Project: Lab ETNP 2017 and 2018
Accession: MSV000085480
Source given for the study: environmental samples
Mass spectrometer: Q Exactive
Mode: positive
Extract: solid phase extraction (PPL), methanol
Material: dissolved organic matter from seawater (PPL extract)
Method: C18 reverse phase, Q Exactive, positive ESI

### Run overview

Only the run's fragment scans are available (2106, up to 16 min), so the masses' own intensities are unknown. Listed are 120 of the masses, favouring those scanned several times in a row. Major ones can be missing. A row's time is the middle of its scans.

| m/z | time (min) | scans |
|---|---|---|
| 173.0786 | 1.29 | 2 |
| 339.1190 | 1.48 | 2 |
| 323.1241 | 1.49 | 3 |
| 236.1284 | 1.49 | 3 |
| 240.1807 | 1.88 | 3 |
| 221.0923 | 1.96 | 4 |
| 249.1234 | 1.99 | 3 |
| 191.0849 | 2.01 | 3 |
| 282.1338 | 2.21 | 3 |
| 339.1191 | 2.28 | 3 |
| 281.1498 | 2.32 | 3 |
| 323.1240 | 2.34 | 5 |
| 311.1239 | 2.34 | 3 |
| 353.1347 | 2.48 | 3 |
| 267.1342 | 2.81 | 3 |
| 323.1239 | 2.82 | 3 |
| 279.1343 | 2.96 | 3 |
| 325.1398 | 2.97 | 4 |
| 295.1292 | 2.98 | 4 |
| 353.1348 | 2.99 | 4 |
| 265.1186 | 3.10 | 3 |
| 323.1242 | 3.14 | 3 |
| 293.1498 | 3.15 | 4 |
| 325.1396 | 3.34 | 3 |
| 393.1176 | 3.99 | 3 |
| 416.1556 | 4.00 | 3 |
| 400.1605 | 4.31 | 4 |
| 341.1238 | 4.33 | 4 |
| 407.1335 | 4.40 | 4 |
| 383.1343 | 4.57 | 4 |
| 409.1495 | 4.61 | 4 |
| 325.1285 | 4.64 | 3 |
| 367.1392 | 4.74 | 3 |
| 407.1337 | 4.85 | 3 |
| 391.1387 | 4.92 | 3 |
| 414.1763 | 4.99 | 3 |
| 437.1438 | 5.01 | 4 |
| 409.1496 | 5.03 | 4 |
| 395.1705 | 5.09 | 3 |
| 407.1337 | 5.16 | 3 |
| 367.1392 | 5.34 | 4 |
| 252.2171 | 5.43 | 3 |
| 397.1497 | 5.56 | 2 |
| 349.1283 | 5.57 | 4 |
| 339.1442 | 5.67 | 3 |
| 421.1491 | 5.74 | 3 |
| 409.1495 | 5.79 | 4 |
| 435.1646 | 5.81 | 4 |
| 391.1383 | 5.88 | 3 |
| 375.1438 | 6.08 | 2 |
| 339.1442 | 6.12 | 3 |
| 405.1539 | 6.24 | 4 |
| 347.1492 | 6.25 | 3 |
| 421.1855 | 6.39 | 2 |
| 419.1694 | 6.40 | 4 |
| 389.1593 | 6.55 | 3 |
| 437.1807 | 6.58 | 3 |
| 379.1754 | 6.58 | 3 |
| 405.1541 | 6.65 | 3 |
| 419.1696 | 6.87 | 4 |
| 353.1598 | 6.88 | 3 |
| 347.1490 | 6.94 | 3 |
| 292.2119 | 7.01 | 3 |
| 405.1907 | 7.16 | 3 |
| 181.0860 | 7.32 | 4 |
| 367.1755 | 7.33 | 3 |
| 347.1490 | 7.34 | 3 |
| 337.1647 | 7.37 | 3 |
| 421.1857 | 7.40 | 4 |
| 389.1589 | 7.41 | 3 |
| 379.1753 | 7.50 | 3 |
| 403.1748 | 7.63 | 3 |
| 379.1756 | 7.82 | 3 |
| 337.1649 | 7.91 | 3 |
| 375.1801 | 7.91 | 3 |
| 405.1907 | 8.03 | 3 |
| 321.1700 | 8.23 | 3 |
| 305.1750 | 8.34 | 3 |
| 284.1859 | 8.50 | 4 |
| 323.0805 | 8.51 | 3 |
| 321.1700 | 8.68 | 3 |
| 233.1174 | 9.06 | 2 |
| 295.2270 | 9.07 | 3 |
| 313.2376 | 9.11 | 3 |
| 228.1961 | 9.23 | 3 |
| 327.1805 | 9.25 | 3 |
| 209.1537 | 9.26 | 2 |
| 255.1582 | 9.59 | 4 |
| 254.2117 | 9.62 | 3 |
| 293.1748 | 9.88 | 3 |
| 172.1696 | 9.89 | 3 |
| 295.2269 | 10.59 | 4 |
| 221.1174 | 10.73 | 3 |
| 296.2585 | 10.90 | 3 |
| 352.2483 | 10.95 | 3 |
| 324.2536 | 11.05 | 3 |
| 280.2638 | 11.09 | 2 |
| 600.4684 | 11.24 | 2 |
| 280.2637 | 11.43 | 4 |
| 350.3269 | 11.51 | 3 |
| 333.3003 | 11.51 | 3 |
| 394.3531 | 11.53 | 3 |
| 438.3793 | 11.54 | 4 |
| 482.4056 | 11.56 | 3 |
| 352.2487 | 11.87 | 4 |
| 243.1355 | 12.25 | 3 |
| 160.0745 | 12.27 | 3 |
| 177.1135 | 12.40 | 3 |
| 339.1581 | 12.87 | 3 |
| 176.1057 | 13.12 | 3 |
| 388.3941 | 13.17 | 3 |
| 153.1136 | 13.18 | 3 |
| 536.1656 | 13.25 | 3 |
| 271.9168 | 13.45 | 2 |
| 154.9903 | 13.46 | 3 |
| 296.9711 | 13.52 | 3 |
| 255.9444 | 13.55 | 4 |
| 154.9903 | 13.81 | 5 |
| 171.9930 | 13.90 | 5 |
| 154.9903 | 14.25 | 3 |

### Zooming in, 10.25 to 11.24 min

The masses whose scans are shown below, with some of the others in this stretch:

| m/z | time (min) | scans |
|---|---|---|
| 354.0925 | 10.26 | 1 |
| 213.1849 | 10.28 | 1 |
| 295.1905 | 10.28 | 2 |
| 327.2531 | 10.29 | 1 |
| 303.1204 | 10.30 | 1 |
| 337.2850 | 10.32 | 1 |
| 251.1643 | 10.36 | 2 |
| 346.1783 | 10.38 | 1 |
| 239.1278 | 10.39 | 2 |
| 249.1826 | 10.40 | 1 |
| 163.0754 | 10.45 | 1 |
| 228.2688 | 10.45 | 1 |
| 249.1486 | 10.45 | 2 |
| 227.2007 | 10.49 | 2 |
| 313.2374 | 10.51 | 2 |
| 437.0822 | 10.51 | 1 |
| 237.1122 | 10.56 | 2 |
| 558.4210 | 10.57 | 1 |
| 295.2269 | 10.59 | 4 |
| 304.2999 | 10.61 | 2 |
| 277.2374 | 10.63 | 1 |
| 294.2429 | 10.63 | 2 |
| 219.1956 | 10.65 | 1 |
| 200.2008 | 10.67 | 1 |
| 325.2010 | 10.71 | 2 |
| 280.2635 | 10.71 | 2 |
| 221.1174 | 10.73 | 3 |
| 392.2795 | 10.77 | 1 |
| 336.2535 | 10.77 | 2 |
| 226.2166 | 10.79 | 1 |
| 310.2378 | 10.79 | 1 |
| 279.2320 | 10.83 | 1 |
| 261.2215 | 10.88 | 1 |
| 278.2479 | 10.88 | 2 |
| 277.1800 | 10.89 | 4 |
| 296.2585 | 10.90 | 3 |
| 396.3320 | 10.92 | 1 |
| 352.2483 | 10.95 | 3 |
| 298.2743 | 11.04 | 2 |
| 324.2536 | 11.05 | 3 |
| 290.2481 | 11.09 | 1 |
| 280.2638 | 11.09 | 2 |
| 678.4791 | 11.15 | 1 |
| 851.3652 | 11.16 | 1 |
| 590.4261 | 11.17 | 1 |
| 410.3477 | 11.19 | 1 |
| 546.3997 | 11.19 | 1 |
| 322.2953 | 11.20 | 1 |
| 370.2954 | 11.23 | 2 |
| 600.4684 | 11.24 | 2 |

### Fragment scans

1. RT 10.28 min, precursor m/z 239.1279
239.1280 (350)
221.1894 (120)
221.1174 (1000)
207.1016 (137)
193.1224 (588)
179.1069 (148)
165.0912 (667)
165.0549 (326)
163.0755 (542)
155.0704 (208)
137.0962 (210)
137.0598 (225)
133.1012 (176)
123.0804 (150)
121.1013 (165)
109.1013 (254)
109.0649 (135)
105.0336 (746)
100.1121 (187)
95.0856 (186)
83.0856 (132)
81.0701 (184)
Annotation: Mass differences fit H2O to 221.1174, CH4O to 207.1016, CH2O2 to 193.1224, C2H4O2 to 179.1069. Likely formula C13H18O4 ([M+H]+, ion C13H19O4+). A better scan would help confirm this.

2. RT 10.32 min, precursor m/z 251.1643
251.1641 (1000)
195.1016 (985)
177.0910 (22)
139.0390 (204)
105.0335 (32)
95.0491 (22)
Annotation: Mass differences fit C4H8 to 195.1016. Tentatively 3,5-Di-Tert-Butyl-4-Hydroxybenzoic Acid, CC(C)(C)c1cc(C(=O)O)cc(C(C)(C)C)c1O (C15H22O3, [M+H]+). Likely class: Benzene and substituted derivatives.
Possible structures for C15H22O3 [M+H]+ (probability):
- 57% 3,5-Di-Tert-Butyl-4-Hydroxybenzoic Acid, CC(C)(C)c1cc(C(=O)O)cc(C(C)(C)C)c1O
- 43% not listed

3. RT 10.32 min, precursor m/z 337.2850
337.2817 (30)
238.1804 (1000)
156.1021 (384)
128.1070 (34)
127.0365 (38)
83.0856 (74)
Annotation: Likely formula C20H36N2O2 ([M+H]+, ion C20H37N2O2+).

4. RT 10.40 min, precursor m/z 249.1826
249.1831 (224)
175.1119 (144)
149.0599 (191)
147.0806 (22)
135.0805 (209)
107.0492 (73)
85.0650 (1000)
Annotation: Likely formula C14H26O2 ([M+Na]+, ion C14H26NaO2+). Another ion of the same compound would help confirm this.

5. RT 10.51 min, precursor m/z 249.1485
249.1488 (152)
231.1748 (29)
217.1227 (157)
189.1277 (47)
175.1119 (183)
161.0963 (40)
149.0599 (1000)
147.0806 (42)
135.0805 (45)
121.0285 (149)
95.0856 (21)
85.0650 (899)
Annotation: Mass differences fit CH4O to 217.1227. [M+H]+ of C15H20O3, probably 1-(4-ethoxyphenyl)-2-(1-methoxycyclobutyl)ethanone, CCOc1ccc(C(=O)CC2(OC)CCC2)cc1.
Possible structures for C15H20O3 [M+H]+ (probability):
- 73% 1-(4-ethoxyphenyl)-2-(1-methoxycyclobutyl)ethanone, CCOc1ccc(C(=O)CC2(OC)CCC2)cc1
- 27% not listed

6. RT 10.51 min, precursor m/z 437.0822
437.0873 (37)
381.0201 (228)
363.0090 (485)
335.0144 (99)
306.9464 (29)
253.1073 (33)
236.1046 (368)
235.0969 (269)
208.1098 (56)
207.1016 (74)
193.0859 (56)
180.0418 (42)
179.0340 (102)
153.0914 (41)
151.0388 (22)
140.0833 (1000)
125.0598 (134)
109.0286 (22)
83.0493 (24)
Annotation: Mass differences fit C4H8 to 381.0201. By mass alone: 125.0598 C7H9O2+. Candidate ion formulas, none certain: C21H22ClO6S+ 0.19.

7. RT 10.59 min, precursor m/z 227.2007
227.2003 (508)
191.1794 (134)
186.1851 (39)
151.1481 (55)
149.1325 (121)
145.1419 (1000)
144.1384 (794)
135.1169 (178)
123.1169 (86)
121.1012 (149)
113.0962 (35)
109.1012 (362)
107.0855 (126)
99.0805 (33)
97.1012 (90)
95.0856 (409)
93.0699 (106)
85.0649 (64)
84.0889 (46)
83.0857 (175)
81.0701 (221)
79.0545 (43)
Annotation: Mass differences fit 2 H2O to 191.1794. Likely formula C14H26O2 ([M+H]+, ion C14H27O2+).

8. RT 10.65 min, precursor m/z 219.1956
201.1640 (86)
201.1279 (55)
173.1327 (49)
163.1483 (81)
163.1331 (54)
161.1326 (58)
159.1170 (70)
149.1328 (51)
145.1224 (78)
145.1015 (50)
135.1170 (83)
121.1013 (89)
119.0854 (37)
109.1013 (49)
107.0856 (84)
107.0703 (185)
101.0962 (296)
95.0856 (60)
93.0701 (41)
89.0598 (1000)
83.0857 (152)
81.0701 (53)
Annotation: Tentatively 1-[2-(2-butoxyethoxy)ethoxy]butane, CCCCOCCOCCOCCCC or a related isomer (C12H26O3, [M+H]+). Likely class: Organooxygen compounds.

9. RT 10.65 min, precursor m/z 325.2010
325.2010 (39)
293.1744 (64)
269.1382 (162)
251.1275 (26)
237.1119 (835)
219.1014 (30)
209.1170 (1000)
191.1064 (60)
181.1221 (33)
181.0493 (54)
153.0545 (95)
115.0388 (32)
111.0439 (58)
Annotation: Mass differences fit C4H8 to 269.1382. Likely formula C18H28O5 ([M+H]+, ion C18H29O5+).

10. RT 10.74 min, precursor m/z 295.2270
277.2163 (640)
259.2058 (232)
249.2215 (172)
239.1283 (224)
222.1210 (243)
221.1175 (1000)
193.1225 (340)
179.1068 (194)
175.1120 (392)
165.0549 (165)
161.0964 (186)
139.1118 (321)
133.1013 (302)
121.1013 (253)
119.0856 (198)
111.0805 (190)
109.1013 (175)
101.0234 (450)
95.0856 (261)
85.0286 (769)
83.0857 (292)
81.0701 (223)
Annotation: Mass differences fit H2O to 277.2163, 2 H2O to 259.2058, CH2O2 to 249.2215. Ion formula C18H31O3+; adduct and structure open. A better scan would help confirm this.

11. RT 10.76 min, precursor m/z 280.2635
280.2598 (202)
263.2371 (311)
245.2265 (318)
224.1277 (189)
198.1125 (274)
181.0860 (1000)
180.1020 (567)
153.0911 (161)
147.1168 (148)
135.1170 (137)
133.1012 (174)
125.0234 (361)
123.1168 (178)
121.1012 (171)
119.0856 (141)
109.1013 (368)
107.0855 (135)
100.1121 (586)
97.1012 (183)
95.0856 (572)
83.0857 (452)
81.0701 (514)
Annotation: Mass differences fit NH3 to 263.2371, H2O + NH3 to 245.2265. Best ion formula, uncertain: C18H34NO+.

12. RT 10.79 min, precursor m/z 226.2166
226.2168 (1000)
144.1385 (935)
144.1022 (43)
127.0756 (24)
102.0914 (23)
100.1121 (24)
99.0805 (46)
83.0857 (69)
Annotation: Ion formula C14H28NO+; adduct and structure open.

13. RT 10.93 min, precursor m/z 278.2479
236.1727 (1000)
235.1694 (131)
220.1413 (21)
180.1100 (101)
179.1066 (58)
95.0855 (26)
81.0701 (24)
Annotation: Ion formula C18H32NO+; adduct and structure open. A better scan would help confirm this. Some main peaks are unassigned, so the spectrum may be mixed.

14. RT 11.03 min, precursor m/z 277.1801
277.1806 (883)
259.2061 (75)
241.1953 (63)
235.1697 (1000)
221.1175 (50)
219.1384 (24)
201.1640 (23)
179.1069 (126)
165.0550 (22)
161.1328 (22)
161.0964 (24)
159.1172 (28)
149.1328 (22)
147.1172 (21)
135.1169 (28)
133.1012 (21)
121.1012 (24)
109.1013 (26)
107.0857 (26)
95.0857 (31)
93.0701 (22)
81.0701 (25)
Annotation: Mass differences fit C2H2O to 235.1697. Likely formula C17H24O3 ([M+H]+, ion C17H25O3+).

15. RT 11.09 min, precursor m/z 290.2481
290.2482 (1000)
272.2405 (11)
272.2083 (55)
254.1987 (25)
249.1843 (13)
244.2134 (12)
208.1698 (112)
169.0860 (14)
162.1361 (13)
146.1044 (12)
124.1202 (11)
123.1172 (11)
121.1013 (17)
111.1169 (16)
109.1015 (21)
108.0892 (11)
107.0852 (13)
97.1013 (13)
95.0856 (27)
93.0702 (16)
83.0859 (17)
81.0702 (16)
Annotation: Ion formula C19H32NO+; adduct and structure open.
Possible structures for C19H31NO [M+H]+ (probability):
- 8% CC12CCC3C(CCC4CCCCC43C)C1CCC2=NO
- 5% CC12CCC(O)CC1=CCC1C2CCC2(C)C(N)CCC12
- 3% CC12CCC3C(CCC4CC(=N)CCC43C)C1CCC2O
- 84% not listed

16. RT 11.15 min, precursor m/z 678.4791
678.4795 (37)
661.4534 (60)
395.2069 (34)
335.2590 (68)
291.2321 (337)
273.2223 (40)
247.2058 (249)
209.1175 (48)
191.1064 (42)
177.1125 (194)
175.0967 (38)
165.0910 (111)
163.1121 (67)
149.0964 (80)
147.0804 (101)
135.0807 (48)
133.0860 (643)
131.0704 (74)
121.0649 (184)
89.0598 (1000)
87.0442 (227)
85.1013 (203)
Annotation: Tentatively CCCCCCCCCc1ccc(OCCOCCOCCOCCOCCOCCOCCOCCOCCOCCO)cc1 or a related isomer (C35H64O11, [M+NH4]+). Likely class: Phenol ethers.
Possible structures for C35H64O11 [M+NH4]+ (probability):
- 18% CCCCCCCCCc1ccc(OCCOCCOCCOCCOCCOCCOCCOCCOCCOCCO)cc1
- 14% CCCCCCC(C)(C)c1ccc(OCCOCCOCCOCCOCCOCCOCCOCCOCCOCCO)cc1
- 6% CC(C)CC(C)CC(C)c1ccc(OCCOCCOCCOCCOCCOCCOCCOCCOCCOCCO)cc1
- 62% not listed

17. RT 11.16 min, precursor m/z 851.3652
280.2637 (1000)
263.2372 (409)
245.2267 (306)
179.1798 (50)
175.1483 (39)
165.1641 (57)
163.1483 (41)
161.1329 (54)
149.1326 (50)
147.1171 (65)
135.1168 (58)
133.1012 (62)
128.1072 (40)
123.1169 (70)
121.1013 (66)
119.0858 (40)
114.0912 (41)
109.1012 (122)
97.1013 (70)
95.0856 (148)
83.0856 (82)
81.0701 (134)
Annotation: By mass alone: 109.1012 C8H13+, 97.1013 C7H13+, 95.0856 C7H11+, 83.0856 C6H11+, 81.0701 C6H9+.

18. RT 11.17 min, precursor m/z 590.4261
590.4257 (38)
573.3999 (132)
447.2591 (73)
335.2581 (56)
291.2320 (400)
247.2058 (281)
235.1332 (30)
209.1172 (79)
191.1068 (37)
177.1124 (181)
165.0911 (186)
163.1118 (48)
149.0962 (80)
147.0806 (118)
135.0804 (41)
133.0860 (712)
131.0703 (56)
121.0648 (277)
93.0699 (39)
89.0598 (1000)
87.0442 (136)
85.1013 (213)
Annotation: Mass differences fit NH3 to 573.3999. Tentatively CCCCCCCCCc1ccc(OCCOCCOCCOCCOCCOCCOCCOCCO)cc1 or a related isomer (C31H56O9, [M+NH4]+). Likely class: Phenol ethers.
Possible structures for C31H56O9 [M+NH4]+ (probability):
- 30% CCCCCCCCCc1ccc(OCCOCCOCCOCCOCCOCCOCCOCCO)cc1
- 20% CCCCCCC(C)(C)c1ccc(OCCOCCOCCOCCOCCOCCOCCOCCO)cc1
- 50% not listed

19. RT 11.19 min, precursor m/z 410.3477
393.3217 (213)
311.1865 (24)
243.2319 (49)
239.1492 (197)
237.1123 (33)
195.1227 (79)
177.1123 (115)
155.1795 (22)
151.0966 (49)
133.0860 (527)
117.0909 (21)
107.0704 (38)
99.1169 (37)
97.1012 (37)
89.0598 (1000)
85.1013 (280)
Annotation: Mass differences fit NH3 to 393.3217. Tentatively 2-[2-[2-[2-(2-undecoxyethoxy)ethoxy]ethoxy]ethoxy]ethanol, CCCCCCCCCCCOCCOCCOCCOCCOCCO or a related isomer (C21H44O6, [M+NH4]+). Likely class: Organooxygen compounds.

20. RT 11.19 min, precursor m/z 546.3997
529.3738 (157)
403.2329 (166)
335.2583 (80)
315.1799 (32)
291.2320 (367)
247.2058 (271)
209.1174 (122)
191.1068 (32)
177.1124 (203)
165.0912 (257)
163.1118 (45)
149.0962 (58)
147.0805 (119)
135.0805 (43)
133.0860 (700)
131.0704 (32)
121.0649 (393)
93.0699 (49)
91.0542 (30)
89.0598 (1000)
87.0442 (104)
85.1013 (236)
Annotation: Mass differences fit NH3 to 529.3738. Tentatively CCCCCCCCCc1ccc(OCCOCCOCCOCCOCCOCCOCCO)cc1 or a related isomer (C29H52O8, [M+NH4]+). Likely class: Benzene and substituted derivatives.
Possible structures for C29H52O8 [M+NH4]+ (probability):
- 22% CCCCCCCCCc1ccc(OCCOCCOCCOCCOCCOCCOCCO)cc1
- 18% CCCCCCC(C)(C)c1ccc(OCCOCCOCCOCCOCCOCCOCCO)cc1
- 60% not listed

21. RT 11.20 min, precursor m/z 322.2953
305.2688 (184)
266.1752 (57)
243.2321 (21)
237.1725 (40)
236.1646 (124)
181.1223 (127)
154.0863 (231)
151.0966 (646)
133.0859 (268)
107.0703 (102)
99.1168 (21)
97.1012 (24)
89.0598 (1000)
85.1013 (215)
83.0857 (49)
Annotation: Mass differences fit NH3 to 305.2688. Tentatively 2-[2-(2-undecoxyethoxy)ethoxy]ethanol, CCCCCCCCCCCOCCOCCOCCO or a related isomer (C17H36O4, [M+NH4]+). Likely class: Organooxygen compounds.

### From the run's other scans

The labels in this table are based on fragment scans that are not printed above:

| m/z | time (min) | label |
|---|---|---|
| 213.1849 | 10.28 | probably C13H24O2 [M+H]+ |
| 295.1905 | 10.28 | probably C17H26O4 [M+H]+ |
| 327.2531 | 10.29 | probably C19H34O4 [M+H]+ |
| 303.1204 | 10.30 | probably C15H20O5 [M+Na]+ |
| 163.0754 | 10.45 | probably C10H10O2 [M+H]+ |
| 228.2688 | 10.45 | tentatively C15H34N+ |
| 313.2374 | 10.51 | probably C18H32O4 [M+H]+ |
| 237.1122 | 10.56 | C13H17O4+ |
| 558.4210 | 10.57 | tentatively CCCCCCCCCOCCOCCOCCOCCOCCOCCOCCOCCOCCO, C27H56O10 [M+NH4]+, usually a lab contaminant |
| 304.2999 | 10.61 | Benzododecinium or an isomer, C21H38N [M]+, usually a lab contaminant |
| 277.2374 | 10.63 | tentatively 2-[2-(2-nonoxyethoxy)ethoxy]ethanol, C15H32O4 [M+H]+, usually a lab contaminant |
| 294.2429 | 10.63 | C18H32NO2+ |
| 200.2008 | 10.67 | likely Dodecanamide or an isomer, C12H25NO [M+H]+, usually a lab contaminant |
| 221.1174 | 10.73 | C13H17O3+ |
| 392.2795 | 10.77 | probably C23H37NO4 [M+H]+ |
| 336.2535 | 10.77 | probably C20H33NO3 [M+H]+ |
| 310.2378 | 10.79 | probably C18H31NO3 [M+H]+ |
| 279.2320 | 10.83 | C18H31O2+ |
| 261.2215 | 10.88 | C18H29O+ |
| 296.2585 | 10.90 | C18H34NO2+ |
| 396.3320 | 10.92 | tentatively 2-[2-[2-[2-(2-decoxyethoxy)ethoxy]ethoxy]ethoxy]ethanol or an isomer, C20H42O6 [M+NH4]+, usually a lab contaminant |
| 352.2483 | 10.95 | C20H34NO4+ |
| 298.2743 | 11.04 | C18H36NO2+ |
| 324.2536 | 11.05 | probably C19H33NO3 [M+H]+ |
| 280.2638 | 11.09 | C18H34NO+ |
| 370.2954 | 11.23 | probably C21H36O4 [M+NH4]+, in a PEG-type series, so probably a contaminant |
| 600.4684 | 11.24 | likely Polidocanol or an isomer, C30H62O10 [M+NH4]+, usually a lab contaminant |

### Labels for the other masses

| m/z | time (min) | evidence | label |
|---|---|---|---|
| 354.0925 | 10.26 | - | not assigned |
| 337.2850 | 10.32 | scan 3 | probably C20H36N2O2 [M+H]+ |
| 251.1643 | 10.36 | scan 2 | tentatively 3,5-Di-Tert-Butyl-4-Hydroxybenzoic Acid, C15H22O3 [M+H]+, usually a lab contaminant |
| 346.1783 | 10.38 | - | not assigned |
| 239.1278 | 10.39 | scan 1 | probably C13H18O4 [M+H]+ |
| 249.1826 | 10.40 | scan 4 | probably C14H26O2 [M+Na]+ |
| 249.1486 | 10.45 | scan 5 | likely 1-(4-ethoxyphenyl)-2-(1-methoxycyclobutyl)ethanone, C15H20O3 [M+H]+ |
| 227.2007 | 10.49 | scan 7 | probably C14H26O2 [M+H]+ |
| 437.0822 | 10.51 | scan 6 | not assigned |
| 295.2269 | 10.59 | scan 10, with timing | probably [M+H-H2O]+ of the molecule that gives 313.2374 (C18H32O4) |
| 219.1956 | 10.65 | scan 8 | tentatively 1-[2-(2-butoxyethoxy)ethoxy]butane or an isomer, C12H26O3 [M+H]+, usually a lab contaminant |
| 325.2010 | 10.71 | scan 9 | probably C18H28O5 [M+H]+ |
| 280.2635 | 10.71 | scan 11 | tentatively C18H34NO+ |
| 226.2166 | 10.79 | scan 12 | C14H28NO+ |
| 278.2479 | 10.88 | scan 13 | probably C18H32NO+ (the spectrum may be mixed) |
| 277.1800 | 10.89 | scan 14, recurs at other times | probably C17H24O3 [M+H]+ (perhaps background, or a peak's tail) |
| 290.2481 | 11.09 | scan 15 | C19H32NO+ |
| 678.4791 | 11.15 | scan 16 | tentatively CCCCCCCCCc1ccc(OCCOCCOCCOCCOCCOCCOCCOCCOCCOCCO)cc1 or an isomer, C35H64O11 [M+NH4]+, usually a lab contaminant |
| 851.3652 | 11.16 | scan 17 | not assigned |
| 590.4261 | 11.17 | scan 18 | tentatively CCCCCCCCCc1ccc(OCCOCCOCCOCCOCCOCCOCCOCCO)cc1 or an isomer, C31H56O9 [M+NH4]+, usually a lab contaminant |
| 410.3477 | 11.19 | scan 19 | tentatively 2-[2-[2-[2-(2-undecoxyethoxy)ethoxy]ethoxy]ethoxy]ethanol or an isomer, C21H44O6 [M+NH4]+, usually a lab contaminant |
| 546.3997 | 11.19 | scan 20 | tentatively CCCCCCCCCc1ccc(OCCOCCOCCOCCOCCOCCOCCO)cc1 or an isomer, C29H52O8 [M+NH4]+, usually a lab contaminant |
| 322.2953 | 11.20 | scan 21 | tentatively 2-[2-(2-undecoxyethoxy)ethoxy]ethanol or an isomer, C17H36O4 [M+NH4]+, usually a lab contaminant |

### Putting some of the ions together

- At 10.51 min, 2 masses probably come from one molecule, C18H32O4: 313.2374 [M+H]+ and 295.2269 [M+H-H2O]+.